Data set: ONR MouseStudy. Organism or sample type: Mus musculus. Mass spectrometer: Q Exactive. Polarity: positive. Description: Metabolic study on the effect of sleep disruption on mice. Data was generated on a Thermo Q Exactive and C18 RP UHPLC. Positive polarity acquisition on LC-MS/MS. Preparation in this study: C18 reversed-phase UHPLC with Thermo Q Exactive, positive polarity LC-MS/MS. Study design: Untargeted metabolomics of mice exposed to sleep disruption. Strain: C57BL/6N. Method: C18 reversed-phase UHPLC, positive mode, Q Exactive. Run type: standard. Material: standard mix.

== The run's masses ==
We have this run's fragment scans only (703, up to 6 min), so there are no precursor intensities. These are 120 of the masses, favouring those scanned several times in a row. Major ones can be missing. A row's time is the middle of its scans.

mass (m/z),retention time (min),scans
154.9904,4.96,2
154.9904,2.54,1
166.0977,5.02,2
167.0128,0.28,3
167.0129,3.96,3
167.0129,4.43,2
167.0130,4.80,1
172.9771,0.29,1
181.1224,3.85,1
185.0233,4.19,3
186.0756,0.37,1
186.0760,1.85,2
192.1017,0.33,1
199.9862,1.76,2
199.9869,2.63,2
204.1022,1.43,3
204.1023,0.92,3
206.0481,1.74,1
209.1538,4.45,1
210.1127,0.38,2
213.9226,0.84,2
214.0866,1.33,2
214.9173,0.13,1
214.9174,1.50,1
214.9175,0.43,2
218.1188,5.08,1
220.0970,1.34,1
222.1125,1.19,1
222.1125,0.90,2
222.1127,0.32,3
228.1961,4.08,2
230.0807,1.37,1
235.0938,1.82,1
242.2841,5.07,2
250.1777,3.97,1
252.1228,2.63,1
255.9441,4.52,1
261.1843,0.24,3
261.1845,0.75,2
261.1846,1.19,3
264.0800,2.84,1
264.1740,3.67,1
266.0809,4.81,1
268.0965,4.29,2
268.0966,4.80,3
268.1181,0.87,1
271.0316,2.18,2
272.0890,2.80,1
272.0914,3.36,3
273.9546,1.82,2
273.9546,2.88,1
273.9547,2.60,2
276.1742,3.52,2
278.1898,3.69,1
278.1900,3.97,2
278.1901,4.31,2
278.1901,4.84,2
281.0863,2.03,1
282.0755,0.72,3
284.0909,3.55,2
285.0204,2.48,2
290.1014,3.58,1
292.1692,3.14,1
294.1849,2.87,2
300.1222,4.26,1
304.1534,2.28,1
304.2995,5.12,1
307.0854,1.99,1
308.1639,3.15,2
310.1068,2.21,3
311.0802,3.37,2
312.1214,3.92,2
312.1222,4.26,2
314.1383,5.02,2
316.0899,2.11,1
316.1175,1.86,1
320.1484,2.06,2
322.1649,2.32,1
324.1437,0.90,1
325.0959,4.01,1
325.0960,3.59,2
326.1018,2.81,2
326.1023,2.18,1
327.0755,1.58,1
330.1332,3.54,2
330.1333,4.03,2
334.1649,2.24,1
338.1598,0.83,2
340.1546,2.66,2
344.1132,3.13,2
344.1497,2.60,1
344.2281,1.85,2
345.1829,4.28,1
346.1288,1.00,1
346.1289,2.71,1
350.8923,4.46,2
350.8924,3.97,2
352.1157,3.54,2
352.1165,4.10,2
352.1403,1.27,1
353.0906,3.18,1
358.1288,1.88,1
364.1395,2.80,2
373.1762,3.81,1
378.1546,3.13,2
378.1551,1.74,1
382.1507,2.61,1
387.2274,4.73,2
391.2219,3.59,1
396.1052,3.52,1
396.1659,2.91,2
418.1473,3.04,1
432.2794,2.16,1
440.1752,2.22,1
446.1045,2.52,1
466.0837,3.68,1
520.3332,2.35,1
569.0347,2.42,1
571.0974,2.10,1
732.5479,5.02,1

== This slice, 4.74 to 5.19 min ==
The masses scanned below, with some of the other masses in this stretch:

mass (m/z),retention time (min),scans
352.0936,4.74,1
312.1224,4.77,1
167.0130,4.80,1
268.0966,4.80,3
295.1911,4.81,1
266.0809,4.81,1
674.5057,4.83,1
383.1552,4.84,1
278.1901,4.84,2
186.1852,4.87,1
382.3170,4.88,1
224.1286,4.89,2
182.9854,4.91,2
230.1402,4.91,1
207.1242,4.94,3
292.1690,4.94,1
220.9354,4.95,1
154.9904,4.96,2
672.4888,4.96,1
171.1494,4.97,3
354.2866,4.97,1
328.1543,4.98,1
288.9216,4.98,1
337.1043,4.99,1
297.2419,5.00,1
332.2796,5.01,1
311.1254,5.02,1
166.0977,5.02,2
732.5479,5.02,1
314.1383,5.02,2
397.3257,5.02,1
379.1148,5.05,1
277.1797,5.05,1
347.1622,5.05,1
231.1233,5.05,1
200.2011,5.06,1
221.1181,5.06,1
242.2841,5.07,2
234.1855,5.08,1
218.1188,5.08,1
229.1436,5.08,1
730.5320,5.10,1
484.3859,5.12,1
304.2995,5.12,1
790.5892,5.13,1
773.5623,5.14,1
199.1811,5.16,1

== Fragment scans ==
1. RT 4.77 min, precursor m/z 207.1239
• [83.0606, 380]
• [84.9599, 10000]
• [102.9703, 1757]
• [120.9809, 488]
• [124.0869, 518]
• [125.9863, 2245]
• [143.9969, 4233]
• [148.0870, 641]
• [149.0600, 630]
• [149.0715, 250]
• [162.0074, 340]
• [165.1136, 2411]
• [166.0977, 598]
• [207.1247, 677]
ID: Ion formula C10H15N4O+; adduct and structure open. This ion alone may not settle the call. Some main peaks are unassigned, so the spectrum may be mixed.

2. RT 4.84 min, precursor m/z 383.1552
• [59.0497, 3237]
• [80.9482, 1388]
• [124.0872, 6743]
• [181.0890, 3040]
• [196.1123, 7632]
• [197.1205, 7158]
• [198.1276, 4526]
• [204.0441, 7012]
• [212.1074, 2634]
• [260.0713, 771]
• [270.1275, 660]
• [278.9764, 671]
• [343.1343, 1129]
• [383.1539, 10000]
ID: C20H23N4O2S+; most likely C20H22N4O2S as [M+H]+. No structure assigned. (p = 0.72).
Peaks:
m/z 383.1539 C20H23N4O2S+ (precursor)
m/z 343.1343 C18H21N3O2S+•
m/z 260.0713 C17H10NO2+
m/z 212.1074 C14H14NO+
m/z 198.1276 C14H16N+
m/z 197.1205 C14H15N+•
m/z 124.0872 C6H10N3+
m/z 59.0497 C3H7O+

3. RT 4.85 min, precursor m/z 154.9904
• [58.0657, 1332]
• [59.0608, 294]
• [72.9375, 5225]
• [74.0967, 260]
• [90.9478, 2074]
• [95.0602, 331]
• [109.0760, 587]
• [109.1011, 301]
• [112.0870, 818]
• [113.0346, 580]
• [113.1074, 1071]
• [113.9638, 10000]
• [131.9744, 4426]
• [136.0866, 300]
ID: Likely inorganic or metal-containing ion. (p = 0.80)

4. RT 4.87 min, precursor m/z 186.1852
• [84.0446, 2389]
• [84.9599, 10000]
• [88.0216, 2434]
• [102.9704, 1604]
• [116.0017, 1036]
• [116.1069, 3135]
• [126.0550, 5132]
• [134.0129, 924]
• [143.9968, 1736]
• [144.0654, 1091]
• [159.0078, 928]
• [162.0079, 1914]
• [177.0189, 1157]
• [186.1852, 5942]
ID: C11H24NO+; most likely C11H23NO as [M+H]+. No structure assigned. Some main peaks are unassigned, so the spectrum may be mixed.

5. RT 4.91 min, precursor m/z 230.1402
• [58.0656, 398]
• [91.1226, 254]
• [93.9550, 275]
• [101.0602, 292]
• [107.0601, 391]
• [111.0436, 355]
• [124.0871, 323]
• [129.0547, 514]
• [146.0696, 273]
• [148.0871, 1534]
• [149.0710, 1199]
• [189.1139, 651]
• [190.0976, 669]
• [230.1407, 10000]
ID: Ion formula probably C12H16N5+.

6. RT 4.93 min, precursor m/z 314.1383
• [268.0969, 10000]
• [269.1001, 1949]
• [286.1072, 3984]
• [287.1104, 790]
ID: [M+H]+ of C18H19NO4, probably Coumarin 314, CCOC(=O)c1cc2cc3c4c(c2oc1=O)CCCN4CCC3. (p = 0.88). Class: Coumarins and derivatives.
Peaks:
m/z 286.1072 C16H16NO4+
m/z 268.0969 C16H14NO3+
Candidates for C18H19NO4 [M+H]+, with the chance of each:
Coumarin 314, CCOC(=O)c1cc2cc3c4c(c2oc1=O)CCCN4CCC3 (0.88)
not listed (0.12)

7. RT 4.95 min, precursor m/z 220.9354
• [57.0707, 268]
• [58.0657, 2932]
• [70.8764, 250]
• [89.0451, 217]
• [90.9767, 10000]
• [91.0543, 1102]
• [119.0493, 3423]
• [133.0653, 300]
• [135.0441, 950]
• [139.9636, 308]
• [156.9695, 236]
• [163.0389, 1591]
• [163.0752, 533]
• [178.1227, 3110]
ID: Formula: undetermined. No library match.

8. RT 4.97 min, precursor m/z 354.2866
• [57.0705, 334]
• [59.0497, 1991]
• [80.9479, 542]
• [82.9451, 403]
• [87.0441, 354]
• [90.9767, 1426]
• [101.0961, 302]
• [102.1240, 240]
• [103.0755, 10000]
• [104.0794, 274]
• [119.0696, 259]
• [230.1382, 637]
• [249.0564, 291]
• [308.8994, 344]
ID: C17H40NO6+; most likely C17H36O6 as [M+NH4]+. No structure assigned. (p = 0.85). Class: Organooxygen compounds.
Peaks:
m/z 103.0755 C5H11O2+
m/z 59.0497 C3H7O+
Candidates for C17H36O6 [M+NH4]+, with the chance of each:
CCCCCCOCCOCCOCCOCCOCCOC (0.15)
not listed (0.85)

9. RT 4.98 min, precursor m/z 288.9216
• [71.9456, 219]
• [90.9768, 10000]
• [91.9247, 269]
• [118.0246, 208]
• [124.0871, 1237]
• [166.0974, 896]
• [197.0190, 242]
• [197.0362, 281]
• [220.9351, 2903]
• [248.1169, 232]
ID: Likely inorganic or metal-containing ion. (p = 0.80)

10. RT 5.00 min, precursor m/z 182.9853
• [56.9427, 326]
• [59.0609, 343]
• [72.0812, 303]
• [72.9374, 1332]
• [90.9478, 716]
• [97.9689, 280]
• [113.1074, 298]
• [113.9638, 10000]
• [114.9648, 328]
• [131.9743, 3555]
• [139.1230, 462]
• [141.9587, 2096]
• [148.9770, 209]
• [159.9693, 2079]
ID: Likely inorganic or metal-containing ion. (p = 0.80)

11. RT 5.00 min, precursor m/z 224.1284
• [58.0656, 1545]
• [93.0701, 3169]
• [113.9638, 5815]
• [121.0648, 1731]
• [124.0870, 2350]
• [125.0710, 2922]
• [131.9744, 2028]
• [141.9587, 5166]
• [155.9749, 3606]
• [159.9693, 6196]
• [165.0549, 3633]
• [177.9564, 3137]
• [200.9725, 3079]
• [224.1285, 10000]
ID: Ion formula C12H18NO3+; adduct and structure open. A better scan would help confirm this. Some main peaks are unassigned, so the spectrum may be mixed.

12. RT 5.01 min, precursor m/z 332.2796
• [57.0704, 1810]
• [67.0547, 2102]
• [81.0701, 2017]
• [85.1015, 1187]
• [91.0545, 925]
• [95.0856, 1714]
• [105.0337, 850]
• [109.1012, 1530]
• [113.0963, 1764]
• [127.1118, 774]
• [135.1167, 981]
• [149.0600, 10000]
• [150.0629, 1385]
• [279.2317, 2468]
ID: C18H38NO4+; most likely C18H34O4 as [M+NH4]+. No structure assigned. (p = 0.94).
Peaks:
m/z 279.2317 C18H31O2+
m/z 135.1167 C10H15+
m/z 127.1118 C8H15O+
m/z 113.0963 C7H13O+
m/z 109.1012 C8H13+
m/z 105.0337 C7H5O+
m/z 95.0856 C7H11+
m/z 91.0545 C7H7+
m/z 85.1015 C6H13+
m/z 81.0701 C6H9+
m/z 67.0547 C5H7+
m/z 57.0704 C4H9+

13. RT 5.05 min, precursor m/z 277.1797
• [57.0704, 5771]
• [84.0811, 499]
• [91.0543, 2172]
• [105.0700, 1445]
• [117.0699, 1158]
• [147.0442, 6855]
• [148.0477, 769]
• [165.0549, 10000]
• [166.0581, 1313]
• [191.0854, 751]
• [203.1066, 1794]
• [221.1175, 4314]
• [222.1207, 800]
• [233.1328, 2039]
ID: Tentatively 3,5-Di-tert-butyl-4-hydroxycinnamic acid, (E)-, CC(C)(C)c1cc(C=CC(=O)O)cc(C(C)(C)C)c1O (C17H24O3, [M+H]+). (p = 0.70). Class: Cinnamic acids and derivatives.
Peaks:
m/z 221.1175 C13H17O3+
m/z 203.1066 C13H15O2+
m/z 165.0549 C9H9O3+
m/z 147.0442 C9H7O2+
m/z 117.0699 C9H9+
m/z 105.0700 C8H9+
m/z 91.0543 C7H7+
m/z 57.0704 C4H9+
Candidates for C17H24O3 [M+H]+, with the chance of each:
3,5-Di-tert-butyl-4-hydroxycinnamic acid, (E)-, CC(C)(C)c1cc(C=CC(=O)O)cc(C(C)(C)C)c1O (0.70)
6,8-ditert-butyl-2-hydroxy-2,3-dihydrochromen-4-one, CC(C)(C)c1cc2c(c(C(C)(C)C)c1)OC(O)CC2=O (0.04)
not listed (0.26)

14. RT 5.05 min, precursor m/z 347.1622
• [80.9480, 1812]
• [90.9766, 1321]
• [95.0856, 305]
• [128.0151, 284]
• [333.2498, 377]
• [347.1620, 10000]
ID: Ion formula probably C18H28KO4+. This ion alone may not settle the call.

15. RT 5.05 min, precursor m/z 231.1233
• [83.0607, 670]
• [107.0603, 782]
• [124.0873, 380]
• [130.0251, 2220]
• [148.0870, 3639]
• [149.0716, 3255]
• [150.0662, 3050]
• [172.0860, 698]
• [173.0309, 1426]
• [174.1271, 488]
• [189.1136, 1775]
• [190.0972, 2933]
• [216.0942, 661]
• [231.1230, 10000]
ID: Ion formula C12H15N4O+; adduct and structure open. (p = 1.00).
Peaks:
m/z 231.1230 C12H15N4O+ (precursor)
m/z 190.0972 C10H12N3O+
m/z 189.1136 C10H13N4+
m/z 172.0860 C10H10N3+
m/z 150.0662 C7H8N3O+
m/z 149.0716 C8H9N2O+
m/z 148.0870 C8H10N3+
m/z 124.0873 C6H10N3+
m/z 107.0603 C6H7N2+
m/z 83.0607 C4H7N2+

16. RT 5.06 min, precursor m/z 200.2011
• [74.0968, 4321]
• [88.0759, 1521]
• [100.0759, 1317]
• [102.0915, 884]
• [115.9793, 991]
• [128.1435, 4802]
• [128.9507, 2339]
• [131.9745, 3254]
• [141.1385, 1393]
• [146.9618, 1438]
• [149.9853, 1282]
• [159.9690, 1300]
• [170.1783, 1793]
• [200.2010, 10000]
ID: C12H26NO+; most likely C12H25NO as [M+H]+. No structure assigned.

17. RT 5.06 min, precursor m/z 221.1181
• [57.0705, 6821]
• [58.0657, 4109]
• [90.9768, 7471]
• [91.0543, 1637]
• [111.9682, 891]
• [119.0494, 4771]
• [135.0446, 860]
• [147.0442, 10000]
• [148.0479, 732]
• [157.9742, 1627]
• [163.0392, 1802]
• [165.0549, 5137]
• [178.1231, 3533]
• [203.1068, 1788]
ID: C13H17O3+; most likely C13H16O3 as [M+H]+. No structure assigned. (p = 0.89). Class: Cinnamic acids and derivatives.
Peaks:
m/z 203.1068 C13H15O2+
m/z 165.0549 C9H9O3+
m/z 163.0392 C9H7O3+
m/z 147.0442 C9H7O2+
m/z 135.0446 C8H7O2+
m/z 119.0494 C8H7O+
m/z 91.0543 C7H7+
m/z 57.0705 C4H9+
Candidates for C13H16O3 [M+H]+, with the chance of each:
3-(4-butoxyphenyl)prop-2-enoic acid, CCCCOc1ccc(C=CC(=O)O)cc1 (0.09)
3-[4-(2-methylpropoxy)phenyl]prop-2-enoic acid, CC(C)COc1ccc(C=CC(=O)O)cc1 (0.07)
3-(3-tert-butyl-4-hydroxyphenyl)prop-2-enoic acid, CC(C)(C)c1cc(C=CC(=O)O)ccc1O (0.03)
not listed (0.81)

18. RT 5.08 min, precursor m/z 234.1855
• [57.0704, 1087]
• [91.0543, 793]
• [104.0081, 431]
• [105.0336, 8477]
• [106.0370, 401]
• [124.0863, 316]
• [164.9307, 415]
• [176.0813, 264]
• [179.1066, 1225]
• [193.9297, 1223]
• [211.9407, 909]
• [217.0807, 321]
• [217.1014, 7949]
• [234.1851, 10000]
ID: Ion formula probably C15H24NO+.

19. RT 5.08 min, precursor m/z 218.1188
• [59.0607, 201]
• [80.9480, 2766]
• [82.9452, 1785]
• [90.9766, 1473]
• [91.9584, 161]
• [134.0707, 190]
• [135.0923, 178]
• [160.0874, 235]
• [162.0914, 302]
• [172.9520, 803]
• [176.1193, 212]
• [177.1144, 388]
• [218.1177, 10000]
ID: Small ions: 59.0607 C2H7N2+. Formula: undetermined. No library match.

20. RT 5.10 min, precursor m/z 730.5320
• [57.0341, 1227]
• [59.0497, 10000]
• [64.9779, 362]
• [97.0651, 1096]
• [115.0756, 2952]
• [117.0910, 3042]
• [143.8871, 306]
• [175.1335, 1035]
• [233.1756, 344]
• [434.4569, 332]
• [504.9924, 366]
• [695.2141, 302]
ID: Ion formula probably C36H76NO13+. (p = 0.67).
Peaks:
m/z 175.1335 C9H19O3+
m/z 117.0910 C6H13O2+
m/z 115.0756 C6H11O2+
m/z 97.0651 C6H9O+
m/z 59.0497 C3H7O+
m/z 57.0341 C3H5O+
Candidates for C36H72O13 [M+NH4]+, with the chance of each:
CC(O)COC(C)COC(C)COC(C)COC(C)COC(C)COC(C)COC(C)COC(C)COC(C)COC(C)COCC1CO1 (in silico) (0.12)
not listed (0.88)

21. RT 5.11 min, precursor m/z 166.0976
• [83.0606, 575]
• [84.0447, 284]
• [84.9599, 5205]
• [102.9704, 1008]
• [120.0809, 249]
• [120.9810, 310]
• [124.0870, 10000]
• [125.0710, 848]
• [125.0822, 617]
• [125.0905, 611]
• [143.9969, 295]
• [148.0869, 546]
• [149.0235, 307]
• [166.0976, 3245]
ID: C8H12N3O+; most likely C8H11N3O as [M+H]+. No structure assigned. (p = 0.87).
Peaks:
m/z 166.0976 C8H12N3O+ (precursor)
m/z 148.0869 C8H10N3+
m/z 125.0710 C6H9N2O+
m/z 124.0870 C6H10N3+
m/z 83.0606 C4H7N2+
Candidates for C8H11N3O [M+H]+, with the chance of each:
N-(2,4-diaminophenyl)acetamide, CC(=O)Nc1ccc(N)cc1N (0.08)
CC(=O)Nc1cnc(C)nc1C (in silico) (0.05)
N-(2,5-dimethylpyrimidin-4-yl)acetamide, CC(=O)Nc1nc(C)ncc1C (in silico) (0.03)
not listed (0.84)

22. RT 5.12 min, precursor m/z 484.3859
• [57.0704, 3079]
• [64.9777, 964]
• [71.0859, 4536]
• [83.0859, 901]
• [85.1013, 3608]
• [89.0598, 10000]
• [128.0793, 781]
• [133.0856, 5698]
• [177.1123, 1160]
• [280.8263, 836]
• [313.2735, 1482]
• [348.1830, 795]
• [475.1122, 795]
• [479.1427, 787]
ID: [M+NH4]+ of C24H50O8; a weak lead is CCCCCCCCCCOCCOCCOCCOCCOCCOCCOCCO or something close to it. (p = 0.68).
Peaks:
m/z 177.1123 C8H17O4+
m/z 133.0856 C6H13O3+
m/z 89.0598 C4H9O2+
m/z 85.1013 C6H13+
m/z 83.0859 C6H11+
m/z 71.0859 C5H11+
m/z 57.0704 C4H9+

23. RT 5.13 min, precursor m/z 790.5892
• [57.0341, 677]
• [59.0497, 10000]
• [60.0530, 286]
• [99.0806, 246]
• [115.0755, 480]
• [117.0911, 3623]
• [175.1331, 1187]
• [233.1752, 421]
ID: [M+NH4]+ of C39H80O14, probably CC(O)COC(C)COC(C)COC(C)COC(C)COC(C)COC(C)COC(C)COC(C)COC(C)COC(C)COC(C)COC(C)CO. (p = 0.77). Class: Organooxygen compounds.
Peaks:
m/z 233.1752 C12H25O4+
m/z 175.1331 C9H19O3+
m/z 117.0911 C6H13O2+
m/z 115.0755 C6H11O2+
m/z 59.0497 C3H7O+
m/z 57.0341 C3H5O+
Candidates for C39H80O14 [M+NH4]+, with the chance of each:
CC(O)COC(C)COC(C)COC(C)COC(C)COC(C)COC(C)COC(C)COC(C)COC(C)COC(C)COC(C)COC(C)CO (0.77)
not listed (0.23)

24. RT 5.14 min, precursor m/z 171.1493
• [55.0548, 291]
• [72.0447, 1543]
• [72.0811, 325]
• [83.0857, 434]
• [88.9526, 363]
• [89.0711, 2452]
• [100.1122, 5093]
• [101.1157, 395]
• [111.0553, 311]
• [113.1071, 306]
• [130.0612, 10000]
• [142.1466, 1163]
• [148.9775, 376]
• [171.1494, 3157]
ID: C9H19N2O+; most likely C9H18N2O as [M+H]+. No structure assigned. (p = 0.83).
Peaks:
m/z 171.1494 C9H19N2O+ (precursor)
m/z 100.1122 C6H14N+
m/z 89.0711 C3H9N2O+
m/z 83.0857 C6H11+
m/z 72.0447 C3H6NO+
Candidates for C9H18N2O [M+H]+, with the chance of each:
2-amino-N-cyclohexylpropanamide, CC(N)C(=O)NC1CCCCC1 (0.25)
1-Cyclohexyl-3-ethylurea, CCNC(=O)NC1CCCCC1 (0.12)
not listed (0.63)

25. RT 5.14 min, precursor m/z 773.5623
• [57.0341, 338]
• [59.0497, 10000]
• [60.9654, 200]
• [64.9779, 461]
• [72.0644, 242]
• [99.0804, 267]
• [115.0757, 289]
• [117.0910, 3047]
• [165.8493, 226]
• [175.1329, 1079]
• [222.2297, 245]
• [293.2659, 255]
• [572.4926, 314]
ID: Comes out with scan 23, and the two masses fit one molecule, C39H80O14, as [M+NH4]+ there and [M+H]+ here. [M+H]+ of C39H80O14, probably CC(O)COC(C)COC(C)COC(C)COC(C)COC(C)COC(C)COC(C)COC(C)COC(C)COC(C)COC(C)COC(C)CO. (p = 0.76). Class: Organooxygen compounds.
Peaks:
m/z 175.1329 C9H19O3+
m/z 117.0910 C6H13O2+
m/z 59.0497 C3H7O+
Candidates for C39H80O14 [M+H]+, with the chance of each:
CC(O)COC(C)COC(C)COC(C)COC(C)COC(C)COC(C)COC(C)COC(C)COC(C)COC(C)COC(C)COC(C)CO (0.76)
not listed (0.24)

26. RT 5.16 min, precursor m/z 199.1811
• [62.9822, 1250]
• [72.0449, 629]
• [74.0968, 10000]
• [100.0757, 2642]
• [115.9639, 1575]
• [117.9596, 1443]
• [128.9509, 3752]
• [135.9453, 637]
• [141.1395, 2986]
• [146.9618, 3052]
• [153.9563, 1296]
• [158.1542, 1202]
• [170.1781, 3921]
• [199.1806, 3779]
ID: C11H23N2O+; most likely C11H22N2O as [M+H]+. No structure assigned. (p = 0.77).
Peaks:
m/z 199.1806 C11H23N2O+ (precursor)
m/z 158.1542 C9H20NO+
m/z 141.1395 C8H17N2+
m/z 100.0757 C5H10NO+
m/z 74.0968 C4H12N+
m/z 72.0449 C3H6NO+
Candidates for C11H22N2O [M+H]+, with the chance of each:
3-cyclohexyl-1,1-diethylurea, CCN(CC)C(=O)NC1CCCCC1 (0.21)
not listed (0.79)

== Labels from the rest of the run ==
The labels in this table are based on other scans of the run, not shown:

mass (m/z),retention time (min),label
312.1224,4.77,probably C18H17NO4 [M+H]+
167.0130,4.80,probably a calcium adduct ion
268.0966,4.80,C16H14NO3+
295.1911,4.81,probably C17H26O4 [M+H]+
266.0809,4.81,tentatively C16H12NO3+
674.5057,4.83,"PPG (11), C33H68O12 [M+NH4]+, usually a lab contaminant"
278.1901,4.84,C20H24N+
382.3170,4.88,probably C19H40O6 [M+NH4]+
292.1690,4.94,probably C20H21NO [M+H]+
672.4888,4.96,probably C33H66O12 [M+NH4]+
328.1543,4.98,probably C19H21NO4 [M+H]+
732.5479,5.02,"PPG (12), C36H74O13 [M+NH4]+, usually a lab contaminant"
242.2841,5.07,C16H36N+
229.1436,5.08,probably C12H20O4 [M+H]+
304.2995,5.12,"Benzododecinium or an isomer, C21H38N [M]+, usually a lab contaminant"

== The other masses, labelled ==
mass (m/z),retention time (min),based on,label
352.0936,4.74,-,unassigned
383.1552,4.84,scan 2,probably C20H22N4O2S [M+H]+
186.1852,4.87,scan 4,probably C11H23NO [M+H]+ (the spectrum may be mixed)
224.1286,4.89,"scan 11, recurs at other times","probably C12H18NO3+ (the spectrum may be mixed) (perhaps background, or a peak's tail)"
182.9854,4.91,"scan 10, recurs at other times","probably an inorganic or metal-containing ion (perhaps background, or a peak's tail)"
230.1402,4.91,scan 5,tentatively C12H16N5+
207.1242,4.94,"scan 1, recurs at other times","probably C10H15N4O+ (the spectrum may be mixed) (perhaps background, or a peak's tail)"
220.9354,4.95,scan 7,unassigned
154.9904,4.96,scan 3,probably an inorganic or metal-containing ion
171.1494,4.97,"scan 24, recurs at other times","probably C9H18N2O [M+H]+ (perhaps background, or a peak's tail)"
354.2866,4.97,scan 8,probably C17H36O6 [M+NH4]+
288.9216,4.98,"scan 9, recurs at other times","probably an inorganic or metal-containing ion (perhaps background, or a peak's tail)"
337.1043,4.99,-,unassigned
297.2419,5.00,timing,probably [M+H-H2O]+ of the molecule that gives 332.2796 (C18H34O4)
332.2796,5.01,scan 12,probably C18H34O4 [M+NH4]+
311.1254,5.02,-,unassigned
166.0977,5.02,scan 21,probably C8H11N3O [M+H]+
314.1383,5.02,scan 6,"likely Coumarin 314, C18H19NO4 [M+H]+, usually a lab contaminant"
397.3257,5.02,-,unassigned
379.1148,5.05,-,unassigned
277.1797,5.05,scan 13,"tentatively 3,5-Di-tert-butyl-4-hydroxycinnamic acid, (E)-, C17H24O3 [M+H]+, usually a lab contaminant"
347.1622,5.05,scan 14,tentatively C18H28KO4+
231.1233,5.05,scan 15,C12H15N4O+
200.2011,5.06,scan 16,probably C12H25NO [M+H]+
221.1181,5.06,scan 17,probably C13H16O3 [M+H]+
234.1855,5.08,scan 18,tentatively C15H24NO+
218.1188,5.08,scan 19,unassigned
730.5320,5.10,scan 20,tentatively C36H76NO13+
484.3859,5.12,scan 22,"tentatively CCCCCCCCCCOCCOCCOCCOCCOCCOCCOCCO or an isomer, C24H50O8 [M+NH4]+, usually a lab contaminant"
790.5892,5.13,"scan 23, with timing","probably [M+NH4]+ of the molecule that gives 773.5623 (C39H80O14), usually a lab contaminant"
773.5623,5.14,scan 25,"likely CC(O)COC(C)COC(C)COC(C)COC(C)COC(C)COC(C)COC(C)COC(C)COC(C)COC(C)COC(C)COC(C)CO, C39H80O14 [M+H]+, usually a lab contaminant"
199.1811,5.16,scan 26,probably C11H22N2O [M+H]+

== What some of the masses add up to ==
- At 5.01 min, 2 masses probably come from one molecule, C18H34O4: 332.2796 [M+NH4]+ and 297.2419 [M+H-H2O]+.
- At 5.14 min, 2 masses probably come from one molecule, likely CC(O)COC(C)COC(C)COC(C)COC(C)COC(C)COC(C)COC(C)COC(C)COC(C)COC(C)COC(C)COC(C)CO (C39H80O14), usually a lab contaminant: 773.5623 [M+H]+ and 790.5892 [M+NH4]+.